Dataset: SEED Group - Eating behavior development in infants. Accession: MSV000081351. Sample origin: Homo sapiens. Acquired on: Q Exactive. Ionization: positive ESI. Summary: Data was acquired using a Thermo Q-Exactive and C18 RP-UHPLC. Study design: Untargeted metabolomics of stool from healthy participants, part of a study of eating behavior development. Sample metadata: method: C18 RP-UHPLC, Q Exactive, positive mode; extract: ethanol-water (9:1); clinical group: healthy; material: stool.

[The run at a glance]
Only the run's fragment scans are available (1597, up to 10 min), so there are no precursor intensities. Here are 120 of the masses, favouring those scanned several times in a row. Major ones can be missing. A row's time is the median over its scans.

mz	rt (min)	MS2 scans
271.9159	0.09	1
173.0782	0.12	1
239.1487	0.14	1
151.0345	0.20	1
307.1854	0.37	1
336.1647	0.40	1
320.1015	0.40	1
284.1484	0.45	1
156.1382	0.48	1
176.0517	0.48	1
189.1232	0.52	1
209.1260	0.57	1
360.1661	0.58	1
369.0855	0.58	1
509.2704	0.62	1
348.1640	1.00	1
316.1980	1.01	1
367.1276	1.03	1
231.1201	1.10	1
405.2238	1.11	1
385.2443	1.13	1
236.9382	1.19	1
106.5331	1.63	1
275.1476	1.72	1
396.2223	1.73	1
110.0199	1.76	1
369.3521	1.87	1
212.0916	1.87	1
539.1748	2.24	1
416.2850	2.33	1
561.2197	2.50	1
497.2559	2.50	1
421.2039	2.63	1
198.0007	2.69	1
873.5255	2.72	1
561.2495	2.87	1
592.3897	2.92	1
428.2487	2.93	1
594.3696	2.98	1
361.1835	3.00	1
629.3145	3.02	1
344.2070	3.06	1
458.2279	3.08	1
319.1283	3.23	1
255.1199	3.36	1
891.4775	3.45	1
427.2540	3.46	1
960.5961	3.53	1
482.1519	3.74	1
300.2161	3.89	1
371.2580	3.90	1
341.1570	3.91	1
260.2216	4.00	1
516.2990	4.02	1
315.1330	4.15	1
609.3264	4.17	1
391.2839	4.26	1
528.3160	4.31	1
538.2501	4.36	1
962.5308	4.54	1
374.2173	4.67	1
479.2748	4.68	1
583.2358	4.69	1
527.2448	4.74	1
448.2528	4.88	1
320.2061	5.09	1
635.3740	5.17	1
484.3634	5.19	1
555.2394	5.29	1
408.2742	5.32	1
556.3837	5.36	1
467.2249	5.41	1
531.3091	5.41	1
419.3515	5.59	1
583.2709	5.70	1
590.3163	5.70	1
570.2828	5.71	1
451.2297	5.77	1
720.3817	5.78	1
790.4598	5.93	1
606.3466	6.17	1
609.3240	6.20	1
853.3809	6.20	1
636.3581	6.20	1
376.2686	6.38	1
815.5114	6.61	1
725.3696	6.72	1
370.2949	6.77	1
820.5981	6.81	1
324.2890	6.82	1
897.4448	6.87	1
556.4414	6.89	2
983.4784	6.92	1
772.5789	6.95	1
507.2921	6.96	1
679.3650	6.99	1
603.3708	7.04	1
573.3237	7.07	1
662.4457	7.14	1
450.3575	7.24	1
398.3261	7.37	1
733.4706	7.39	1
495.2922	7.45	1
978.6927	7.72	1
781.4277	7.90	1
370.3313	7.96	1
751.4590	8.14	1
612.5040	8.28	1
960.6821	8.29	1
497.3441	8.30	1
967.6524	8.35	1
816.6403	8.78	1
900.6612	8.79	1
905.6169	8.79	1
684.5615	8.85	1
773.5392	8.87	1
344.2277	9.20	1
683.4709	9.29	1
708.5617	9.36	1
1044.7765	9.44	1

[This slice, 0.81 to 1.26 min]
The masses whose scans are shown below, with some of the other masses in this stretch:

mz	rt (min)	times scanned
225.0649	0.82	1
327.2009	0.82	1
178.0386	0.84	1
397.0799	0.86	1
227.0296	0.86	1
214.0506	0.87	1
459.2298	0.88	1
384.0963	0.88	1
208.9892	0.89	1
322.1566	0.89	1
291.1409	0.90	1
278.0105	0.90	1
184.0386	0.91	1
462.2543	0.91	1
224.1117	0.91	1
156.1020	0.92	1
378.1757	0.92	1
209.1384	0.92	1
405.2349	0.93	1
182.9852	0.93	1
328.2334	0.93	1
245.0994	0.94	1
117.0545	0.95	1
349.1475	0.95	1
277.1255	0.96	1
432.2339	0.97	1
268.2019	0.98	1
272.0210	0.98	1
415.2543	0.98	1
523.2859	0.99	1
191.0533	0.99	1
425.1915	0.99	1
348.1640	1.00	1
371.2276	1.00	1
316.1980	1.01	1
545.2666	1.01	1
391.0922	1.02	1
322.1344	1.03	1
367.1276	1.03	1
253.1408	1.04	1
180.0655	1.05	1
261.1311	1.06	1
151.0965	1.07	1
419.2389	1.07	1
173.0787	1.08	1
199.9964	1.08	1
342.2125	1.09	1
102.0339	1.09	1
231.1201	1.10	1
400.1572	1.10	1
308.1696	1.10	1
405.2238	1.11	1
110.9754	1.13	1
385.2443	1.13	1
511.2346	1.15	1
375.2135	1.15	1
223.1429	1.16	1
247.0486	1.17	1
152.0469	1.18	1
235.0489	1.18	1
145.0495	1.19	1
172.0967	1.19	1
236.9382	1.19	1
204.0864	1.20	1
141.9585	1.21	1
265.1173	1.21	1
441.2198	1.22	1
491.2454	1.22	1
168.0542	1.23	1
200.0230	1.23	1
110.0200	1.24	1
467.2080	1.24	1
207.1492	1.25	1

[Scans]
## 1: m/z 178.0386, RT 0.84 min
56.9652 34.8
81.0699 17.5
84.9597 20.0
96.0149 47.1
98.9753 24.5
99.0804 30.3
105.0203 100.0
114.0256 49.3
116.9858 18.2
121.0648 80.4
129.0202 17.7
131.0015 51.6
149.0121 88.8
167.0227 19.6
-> Fragments with one fitting formula: 99.0804 C6H11O+. Formula: undetermined. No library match.

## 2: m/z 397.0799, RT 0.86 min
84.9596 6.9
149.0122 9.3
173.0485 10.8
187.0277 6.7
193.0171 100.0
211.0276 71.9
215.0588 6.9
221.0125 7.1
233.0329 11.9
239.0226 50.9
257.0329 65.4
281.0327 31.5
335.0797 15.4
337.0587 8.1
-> Formula: undetermined. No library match.

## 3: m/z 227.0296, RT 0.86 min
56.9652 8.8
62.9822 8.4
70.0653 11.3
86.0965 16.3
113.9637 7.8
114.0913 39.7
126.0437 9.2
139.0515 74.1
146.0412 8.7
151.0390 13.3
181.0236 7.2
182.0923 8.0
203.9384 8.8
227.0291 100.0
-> Formula: undetermined. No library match.

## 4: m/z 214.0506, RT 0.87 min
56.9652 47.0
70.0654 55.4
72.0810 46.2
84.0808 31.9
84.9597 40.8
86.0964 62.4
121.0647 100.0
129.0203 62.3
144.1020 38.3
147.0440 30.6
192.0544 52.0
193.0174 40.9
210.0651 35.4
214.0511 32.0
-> Composition C7H13NNaO3S+; not identified further. Another ion of the same compound would help confirm this.

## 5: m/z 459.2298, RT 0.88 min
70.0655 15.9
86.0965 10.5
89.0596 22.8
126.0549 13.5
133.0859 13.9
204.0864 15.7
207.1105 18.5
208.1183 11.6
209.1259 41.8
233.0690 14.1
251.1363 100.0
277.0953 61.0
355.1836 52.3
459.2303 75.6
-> Fragments with one fitting formula: 126.0549 C6H8NO2+, 89.0596 C4H9O2+, 86.0965 C5H12N+, 70.0655 C4H8N+. Formula: undetermined. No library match.

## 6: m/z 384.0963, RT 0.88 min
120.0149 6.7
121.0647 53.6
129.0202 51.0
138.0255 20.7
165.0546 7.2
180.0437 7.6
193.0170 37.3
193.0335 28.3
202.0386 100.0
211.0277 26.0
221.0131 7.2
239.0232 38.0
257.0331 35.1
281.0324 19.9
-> Fragments with one fitting formula: 121.0647 C8H9O+. Formula: undetermined. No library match.

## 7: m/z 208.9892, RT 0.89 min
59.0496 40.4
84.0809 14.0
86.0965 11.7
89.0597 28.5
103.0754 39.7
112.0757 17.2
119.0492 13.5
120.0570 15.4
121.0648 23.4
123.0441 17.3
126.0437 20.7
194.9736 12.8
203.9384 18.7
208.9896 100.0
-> Formula: undetermined. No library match.

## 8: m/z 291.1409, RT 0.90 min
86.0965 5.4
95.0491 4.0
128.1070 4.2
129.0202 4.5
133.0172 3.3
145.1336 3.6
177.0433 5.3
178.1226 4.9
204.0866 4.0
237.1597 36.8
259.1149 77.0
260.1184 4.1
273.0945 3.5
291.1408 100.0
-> Precursor loses CH4O to 259.1149. Fragments with one fitting formula: 128.1070 C7H14NO+, 95.0491 C6H7O+, 86.0965 C5H12N+. Formula: undetermined. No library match.

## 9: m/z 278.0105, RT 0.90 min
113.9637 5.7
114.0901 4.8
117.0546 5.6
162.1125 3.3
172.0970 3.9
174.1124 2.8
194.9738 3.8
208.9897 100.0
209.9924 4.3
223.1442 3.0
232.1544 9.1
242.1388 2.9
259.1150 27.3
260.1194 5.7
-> Likely iron adduct ion: FeC8H15N2O3Cl+.

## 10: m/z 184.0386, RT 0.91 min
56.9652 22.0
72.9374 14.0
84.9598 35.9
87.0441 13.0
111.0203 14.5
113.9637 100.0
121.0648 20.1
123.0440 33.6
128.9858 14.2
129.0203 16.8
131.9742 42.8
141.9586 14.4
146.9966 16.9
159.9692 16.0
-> Fragments with one fitting formula: 121.0648 C8H9O+, 87.0441 C4H7O2+. Formula: undetermined. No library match.

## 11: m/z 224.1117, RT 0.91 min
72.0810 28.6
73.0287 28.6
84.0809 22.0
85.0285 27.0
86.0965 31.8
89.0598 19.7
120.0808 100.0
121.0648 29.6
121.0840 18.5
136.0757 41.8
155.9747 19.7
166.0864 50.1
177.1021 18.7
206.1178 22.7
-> Tentatively Glycyl-phenylalanine, NCC(=O)NC(Cc1ccccc1)C(=O)O or a related isomer (C11H14N2O3, [M+H]+). What was isolated is the M+1 isotope of that ion.

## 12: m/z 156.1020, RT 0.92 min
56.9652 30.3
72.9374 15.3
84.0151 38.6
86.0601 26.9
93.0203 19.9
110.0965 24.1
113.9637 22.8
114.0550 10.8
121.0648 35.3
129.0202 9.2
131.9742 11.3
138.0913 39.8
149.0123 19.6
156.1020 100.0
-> Composition C8H14NO2+; not identified further.

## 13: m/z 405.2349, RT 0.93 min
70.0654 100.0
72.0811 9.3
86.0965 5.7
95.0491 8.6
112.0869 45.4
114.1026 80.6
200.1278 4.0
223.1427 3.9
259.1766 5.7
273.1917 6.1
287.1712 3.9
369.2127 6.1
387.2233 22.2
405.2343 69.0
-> Fragments with one fitting formula: 114.1026 C5H12N3+, 112.0869 C5H10N3+, 95.0491 C6H7O+, 86.0965 C5H12N+, 72.0811 C4H10N+, 70.0654 C4H8N+. Ranked ion formulas (unconfirmed): C17H33N4O7+, score 0.25. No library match.

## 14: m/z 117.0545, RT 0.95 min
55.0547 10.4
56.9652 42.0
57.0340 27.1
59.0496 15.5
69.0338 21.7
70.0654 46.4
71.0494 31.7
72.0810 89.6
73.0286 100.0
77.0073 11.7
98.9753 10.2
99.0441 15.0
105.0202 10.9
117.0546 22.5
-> Precursor loses H2O to 99.0441, CH2O2 to 71.0494, C2H4O2 to 57.0340. Fragments with one fitting formula: 99.0441 C5H7O2+, 73.0286 C3H5O2+, 71.0494 C4H7O+, 69.0338 C4H5O+, 59.0496 C3H7O+, 57.0340 C3H5O+, 55.0547 C4H7+. Formula: undetermined. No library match.

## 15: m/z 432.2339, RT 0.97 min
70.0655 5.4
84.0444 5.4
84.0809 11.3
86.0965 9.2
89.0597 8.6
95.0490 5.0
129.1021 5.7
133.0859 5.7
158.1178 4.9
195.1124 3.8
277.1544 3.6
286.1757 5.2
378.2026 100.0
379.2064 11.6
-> Precursor loses 3 H2O to 378.2026. Ranked ion formulas (unconfirmed): C19H34N3O8+, score 0.57. The first would be C19H33N3O8 as [M+H]+. Assuming C19H34N3O8+: fragments: 378.2026 C19H28N3O5+, 286.1757 C13H24N3O4+, 158.1178 C8H16NO2+, 129.1021 C6H13N2O+, 95.0490 C6H7O+, 89.0597 C4H9O2+, 86.0965 C5H12N+, 84.0809 C5H10N+, 84.0444 C4H6NO+, 70.0655 C4H8N+. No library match.

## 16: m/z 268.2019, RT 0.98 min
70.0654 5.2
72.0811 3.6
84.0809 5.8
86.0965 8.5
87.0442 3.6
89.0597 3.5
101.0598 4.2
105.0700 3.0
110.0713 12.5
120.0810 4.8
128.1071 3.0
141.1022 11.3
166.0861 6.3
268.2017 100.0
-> Tentative composition C14H26N3O2+.
Peaks:
  70.0654 = C4H8N+
  72.0811 = C4H10N+
  84.0809 = C5H10N+
  86.0965 = C5H12N+
  87.0442 = C4H7O2+
  101.0598 = C5H9O2+
  105.0700 = C8H9+
  110.0713 = C5H8N3+
  120.0810 = C8H10N+
  128.1071 = C7H14NO+
  141.1022 = C7H13N2O+
  166.0861 = C9H12NO2+
  268.2017 = C14H26N3O2+ precursor

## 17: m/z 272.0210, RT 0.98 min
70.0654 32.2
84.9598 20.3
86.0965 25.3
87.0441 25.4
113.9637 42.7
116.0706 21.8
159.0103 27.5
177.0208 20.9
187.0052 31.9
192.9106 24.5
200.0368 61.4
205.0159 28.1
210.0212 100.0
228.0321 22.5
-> Precursor loses CO2 to 228.0321. Fragments with one fitting formula: 87.0441 C4H7O2+, 70.0654 C4H8N+. Formula: undetermined. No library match.

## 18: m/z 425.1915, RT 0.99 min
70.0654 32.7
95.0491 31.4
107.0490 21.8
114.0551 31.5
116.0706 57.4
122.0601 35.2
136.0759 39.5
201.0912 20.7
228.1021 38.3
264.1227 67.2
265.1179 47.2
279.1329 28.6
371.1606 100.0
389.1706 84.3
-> Likely formula C20H28N2O8 ([M+H]+, ion C20H29N2O8+). Class: Carboxylic acids and derivatives.
Peaks:
  70.0654 = C4H8N+
  95.0491 = C6H7O+
  107.0490 = C7H7O+
  114.0551 = C5H8NO2+
  116.0706 = C5H10NO2+
  122.0601 = C7H8NO+
  136.0759 = C8H10NO+
  201.0912 = C13H13O2+
  228.1021 = C14H14NO2+
  264.1227 = C14H18NO4+
  265.1179 = C13H17N2O4+
  279.1329 = C14H19N2O4+
  371.1606 = C20H23N2O5+
  389.1706 = C20H25N2O6+

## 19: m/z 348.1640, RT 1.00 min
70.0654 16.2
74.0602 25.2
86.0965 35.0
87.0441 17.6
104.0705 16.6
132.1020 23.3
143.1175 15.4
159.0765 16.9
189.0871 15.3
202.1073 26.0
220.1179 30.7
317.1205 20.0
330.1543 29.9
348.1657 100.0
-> Precursor loses H2O to 330.1543, C6H10O4 to 202.1073. Ranked ion formulas (unconfirmed): C15H26NO8+, score 0.80. Assuming C15H26NO8+: assigned ions: 330.1543 C15H24NO7+, 220.1179 C9H18NO5+, 202.1073 C9H16NO4+, 132.1020 C6H14NO2+, 104.0705 C4H10NO2+, 87.0441 C4H7O2+, 86.0965 C5H12N+, 74.0602 C3H8NO+, 70.0654 C4H8N+. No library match.

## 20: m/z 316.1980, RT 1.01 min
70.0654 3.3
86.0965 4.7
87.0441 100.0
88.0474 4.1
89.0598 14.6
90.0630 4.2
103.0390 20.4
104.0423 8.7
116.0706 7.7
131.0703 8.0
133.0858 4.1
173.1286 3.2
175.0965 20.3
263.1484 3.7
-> Fragments with one fitting formula: 116.0706 C5H10NO2+, 103.0390 C4H7O3+, 89.0598 C4H9O2+, 87.0441 C4H7O2+. Formula: undetermined. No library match.

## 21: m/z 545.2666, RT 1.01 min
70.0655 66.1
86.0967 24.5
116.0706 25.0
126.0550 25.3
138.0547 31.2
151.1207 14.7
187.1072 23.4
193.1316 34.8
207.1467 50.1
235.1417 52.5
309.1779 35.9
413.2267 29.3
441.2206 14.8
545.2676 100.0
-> Fragments with one fitting formula: 138.0547 C7H8NO2+, 126.0550 C6H8NO2+, 116.0706 C5H10NO2+, 86.0967 C5H12N+, 70.0655 C4H8N+. Formula: undetermined. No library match.

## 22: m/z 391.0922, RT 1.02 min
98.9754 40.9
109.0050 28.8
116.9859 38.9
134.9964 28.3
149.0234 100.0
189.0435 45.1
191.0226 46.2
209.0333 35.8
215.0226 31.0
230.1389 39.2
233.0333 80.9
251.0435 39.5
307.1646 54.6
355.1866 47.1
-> Formula: undetermined. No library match.

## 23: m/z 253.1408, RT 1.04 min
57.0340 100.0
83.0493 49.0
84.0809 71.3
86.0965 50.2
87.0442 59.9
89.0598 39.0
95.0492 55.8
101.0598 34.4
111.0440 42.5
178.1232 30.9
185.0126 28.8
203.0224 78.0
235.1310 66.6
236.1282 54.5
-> Precursor loses H2O to 235.1310. Fragments with one fitting formula: 101.0598 C5H9O2+, 89.0598 C4H9O2+, 87.0442 C4H7O2+, 86.0965 C5H12N+, 84.0809 C5H10N+, 83.0493 C5H7O+, 57.0340 C3H5O+. Formula: undetermined. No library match.

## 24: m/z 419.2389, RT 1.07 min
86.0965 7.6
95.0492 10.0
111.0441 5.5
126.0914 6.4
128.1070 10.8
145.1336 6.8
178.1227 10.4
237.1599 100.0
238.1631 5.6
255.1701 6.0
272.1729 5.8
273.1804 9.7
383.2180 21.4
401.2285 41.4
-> Likely formula C19H34N2O8 ([M+H]+, ion C19H35N2O8+).
Peaks:
  86.0965 = C5H12N+
  95.0492 = C6H7O+
  111.0441 = C6H7O2+
  126.0914 = C7H12NO+
  128.1070 = C7H14NO+
  145.1336 = C7H17N2O+
  178.1227 = C11H16NO+
  237.1599 = C13H21N2O2+
  255.1701 = C13H23N2O3+
  273.1804 = C13H25N2O4+
  383.2180 = C19H31N2O6+
  401.2285 = C19H33N2O7+

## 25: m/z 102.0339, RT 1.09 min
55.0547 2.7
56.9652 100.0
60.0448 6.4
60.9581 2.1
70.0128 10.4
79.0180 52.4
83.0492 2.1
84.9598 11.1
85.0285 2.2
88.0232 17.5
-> Formula: undetermined. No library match.

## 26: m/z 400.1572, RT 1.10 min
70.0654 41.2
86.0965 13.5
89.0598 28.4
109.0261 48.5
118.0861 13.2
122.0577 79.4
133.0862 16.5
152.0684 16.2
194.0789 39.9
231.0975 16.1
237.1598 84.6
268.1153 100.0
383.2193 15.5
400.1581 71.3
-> Tentative composition C16H27NNaO9+. Another ion of the same compound would help confirm this.
Peaks:
  70.0654 = C4H8N+
  86.0965 = C5H12N+
  89.0598 = C4H9O2+
  109.0261 = C4H6NaO2+
  118.0861 = C5H12NO2+
  122.0577 = C5H9NNaO+
  152.0684 = C6H11NNaO2+
  194.0789 = C8H13NNaO3+
  268.1153 = C11H19NNaO5+
  400.1581 = C16H27NNaO9+ precursor

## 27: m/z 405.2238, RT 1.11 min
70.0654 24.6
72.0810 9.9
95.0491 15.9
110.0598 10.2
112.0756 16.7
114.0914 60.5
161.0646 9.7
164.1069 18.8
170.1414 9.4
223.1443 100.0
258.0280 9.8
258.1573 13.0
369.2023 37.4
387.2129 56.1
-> Precursor loses H2O to 387.2129, 2 H2O to 369.2023. Fragments with one fitting formula: 164.1069 C10H14NO+, 114.0914 C6H12NO+, 112.0756 C6H10NO+, 110.0598 C6H8NO+, 95.0491 C6H7O+, 72.0810 C4H10N+, 70.0654 C4H8N+. Ranked ion formulas (unconfirmed): C18H33N2O8+, score 0.39. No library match.

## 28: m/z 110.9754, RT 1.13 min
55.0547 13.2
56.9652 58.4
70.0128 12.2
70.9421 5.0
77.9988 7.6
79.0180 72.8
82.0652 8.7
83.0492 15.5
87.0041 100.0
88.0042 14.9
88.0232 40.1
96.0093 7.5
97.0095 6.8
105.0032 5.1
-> Formula: undetermined. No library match.

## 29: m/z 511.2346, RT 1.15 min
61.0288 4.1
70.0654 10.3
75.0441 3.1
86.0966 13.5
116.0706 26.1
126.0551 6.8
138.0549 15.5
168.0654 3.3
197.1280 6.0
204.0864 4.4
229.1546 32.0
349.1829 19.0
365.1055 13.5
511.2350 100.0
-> Precursor loses C6H10O5 to 349.1829. Fragments with one fitting formula: 168.0654 C8H10NO3+, 138.0549 C7H8NO2+, 126.0551 C6H8NO2+, 116.0706 C5H10NO2+, 86.0966 C5H12N+, 75.0441 C3H7O2+, 70.0654 C4H8N+, 61.0288 C2H5O2+. Formula: undetermined. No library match.

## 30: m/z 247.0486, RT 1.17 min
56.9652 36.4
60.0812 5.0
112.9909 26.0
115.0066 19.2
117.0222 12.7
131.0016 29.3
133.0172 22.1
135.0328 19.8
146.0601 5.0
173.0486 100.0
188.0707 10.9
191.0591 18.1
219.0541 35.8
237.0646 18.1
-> Likely calcium adduct ion: CaC9H14NO3Na+.

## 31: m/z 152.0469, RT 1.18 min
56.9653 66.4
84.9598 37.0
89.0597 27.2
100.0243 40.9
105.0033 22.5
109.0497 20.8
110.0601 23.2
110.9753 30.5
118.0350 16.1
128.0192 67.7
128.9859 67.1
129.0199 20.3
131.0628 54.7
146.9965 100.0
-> Fragments with one fitting formula: 89.0597 C4H9O2+. Formula: undetermined. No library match.

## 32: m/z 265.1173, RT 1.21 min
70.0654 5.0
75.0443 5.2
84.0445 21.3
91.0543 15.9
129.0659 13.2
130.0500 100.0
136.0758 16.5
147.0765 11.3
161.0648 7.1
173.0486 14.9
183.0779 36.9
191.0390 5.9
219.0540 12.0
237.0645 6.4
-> Tentatively Phenylacetylglutamine, NC(=O)CCC(NC(=O)Cc1ccccc1)C(=O)O (C13H16N2O4, [M+H]+). Class: Carboxylic acids and derivatives.
Peaks:
  70.0654 = C4H8N+
  75.0443 = C3H7O2+
  84.0445 = C4H6NO+
  91.0543 = C7H7+
  129.0659 = C5H9N2O2+
  130.0500 = C5H8NO3+
  136.0758 = C8H10NO+
  147.0765 = C5H11N2O3+
Ranked candidates for C13H16N2O4 [M+H]+:
  Phenylacetylglutamine, NC(=O)CCC(NC(=O)Cc1ccccc1)C(=O)O, p=0.58
  other, p=0.42

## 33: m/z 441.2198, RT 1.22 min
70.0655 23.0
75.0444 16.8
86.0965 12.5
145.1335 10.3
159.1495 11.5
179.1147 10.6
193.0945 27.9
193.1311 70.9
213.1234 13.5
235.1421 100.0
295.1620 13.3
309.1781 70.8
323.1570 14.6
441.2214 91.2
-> Precursor loses C5H8O4 to 309.1781, C6H10O4 to 295.1620. Fragments with one fitting formula: 159.1495 C8H19N2O+, 145.1335 C7H17N2O+, 86.0965 C5H12N+, 75.0444 C3H7O2+, 70.0655 C4H8N+. Formula: undetermined. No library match.

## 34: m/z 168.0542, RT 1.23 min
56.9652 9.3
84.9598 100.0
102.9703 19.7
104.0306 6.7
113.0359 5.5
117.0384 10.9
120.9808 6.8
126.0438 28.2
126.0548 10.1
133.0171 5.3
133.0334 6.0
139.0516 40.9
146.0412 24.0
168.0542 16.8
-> Likely metal adduct ion.

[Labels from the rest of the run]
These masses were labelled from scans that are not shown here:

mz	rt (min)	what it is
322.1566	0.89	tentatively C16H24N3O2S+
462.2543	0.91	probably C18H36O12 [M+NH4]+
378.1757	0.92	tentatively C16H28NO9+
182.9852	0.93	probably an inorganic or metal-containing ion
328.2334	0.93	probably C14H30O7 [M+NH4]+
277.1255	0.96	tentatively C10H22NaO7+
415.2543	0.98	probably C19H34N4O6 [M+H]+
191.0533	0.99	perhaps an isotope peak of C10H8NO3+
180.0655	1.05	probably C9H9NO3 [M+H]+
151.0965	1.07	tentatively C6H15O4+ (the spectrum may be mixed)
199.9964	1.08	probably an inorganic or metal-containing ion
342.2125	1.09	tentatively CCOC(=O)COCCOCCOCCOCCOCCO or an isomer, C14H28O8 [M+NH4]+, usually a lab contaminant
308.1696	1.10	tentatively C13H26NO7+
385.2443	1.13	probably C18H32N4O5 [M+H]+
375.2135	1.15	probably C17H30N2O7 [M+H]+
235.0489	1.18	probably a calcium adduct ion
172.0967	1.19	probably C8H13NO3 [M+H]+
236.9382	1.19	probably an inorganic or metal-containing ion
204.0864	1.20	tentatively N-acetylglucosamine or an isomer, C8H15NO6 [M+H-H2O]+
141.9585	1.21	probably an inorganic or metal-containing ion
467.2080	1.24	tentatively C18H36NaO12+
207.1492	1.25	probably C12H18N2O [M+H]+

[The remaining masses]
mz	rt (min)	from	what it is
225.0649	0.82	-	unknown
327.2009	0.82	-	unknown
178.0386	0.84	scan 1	unknown
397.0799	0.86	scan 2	unknown
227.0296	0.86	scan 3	unknown
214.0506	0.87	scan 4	probably C7H13NNaO3S+
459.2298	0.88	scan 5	unknown
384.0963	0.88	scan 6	unknown
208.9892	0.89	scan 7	unknown
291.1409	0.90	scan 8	unknown
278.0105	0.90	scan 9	probably an iron adduct ion
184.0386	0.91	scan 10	unknown
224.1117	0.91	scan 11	perhaps an isotope peak of C11H15N2O3+
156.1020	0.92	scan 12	probably C8H14NO2+
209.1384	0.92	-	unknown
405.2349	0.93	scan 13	unknown
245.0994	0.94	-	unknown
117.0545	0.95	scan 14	unknown
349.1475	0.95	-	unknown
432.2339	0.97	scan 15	unknown
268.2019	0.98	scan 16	tentatively C14H26N3O2+
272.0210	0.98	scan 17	unknown
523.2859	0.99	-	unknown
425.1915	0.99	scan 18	probably C20H28N2O8 [M+H]+
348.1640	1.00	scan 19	unknown
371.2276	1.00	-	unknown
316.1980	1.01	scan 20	unknown
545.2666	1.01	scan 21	unknown
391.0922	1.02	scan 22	unknown
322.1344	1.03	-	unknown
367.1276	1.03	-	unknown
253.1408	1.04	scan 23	unknown
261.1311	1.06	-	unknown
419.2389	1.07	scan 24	probably C19H34N2O8 [M+H]+
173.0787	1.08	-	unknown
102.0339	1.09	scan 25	unknown
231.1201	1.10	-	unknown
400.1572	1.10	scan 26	tentatively C16H27NNaO9+
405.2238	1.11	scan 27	unknown
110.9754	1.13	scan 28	unknown
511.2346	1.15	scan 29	unknown
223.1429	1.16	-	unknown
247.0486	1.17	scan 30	probably a calcium adduct ion
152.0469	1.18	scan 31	unknown
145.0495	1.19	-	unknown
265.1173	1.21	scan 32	tentatively Phenylacetylglutamine, C13H16N2O4 [M+H]+
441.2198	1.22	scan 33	unknown
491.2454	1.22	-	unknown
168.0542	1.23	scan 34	probably a metal adduct ion
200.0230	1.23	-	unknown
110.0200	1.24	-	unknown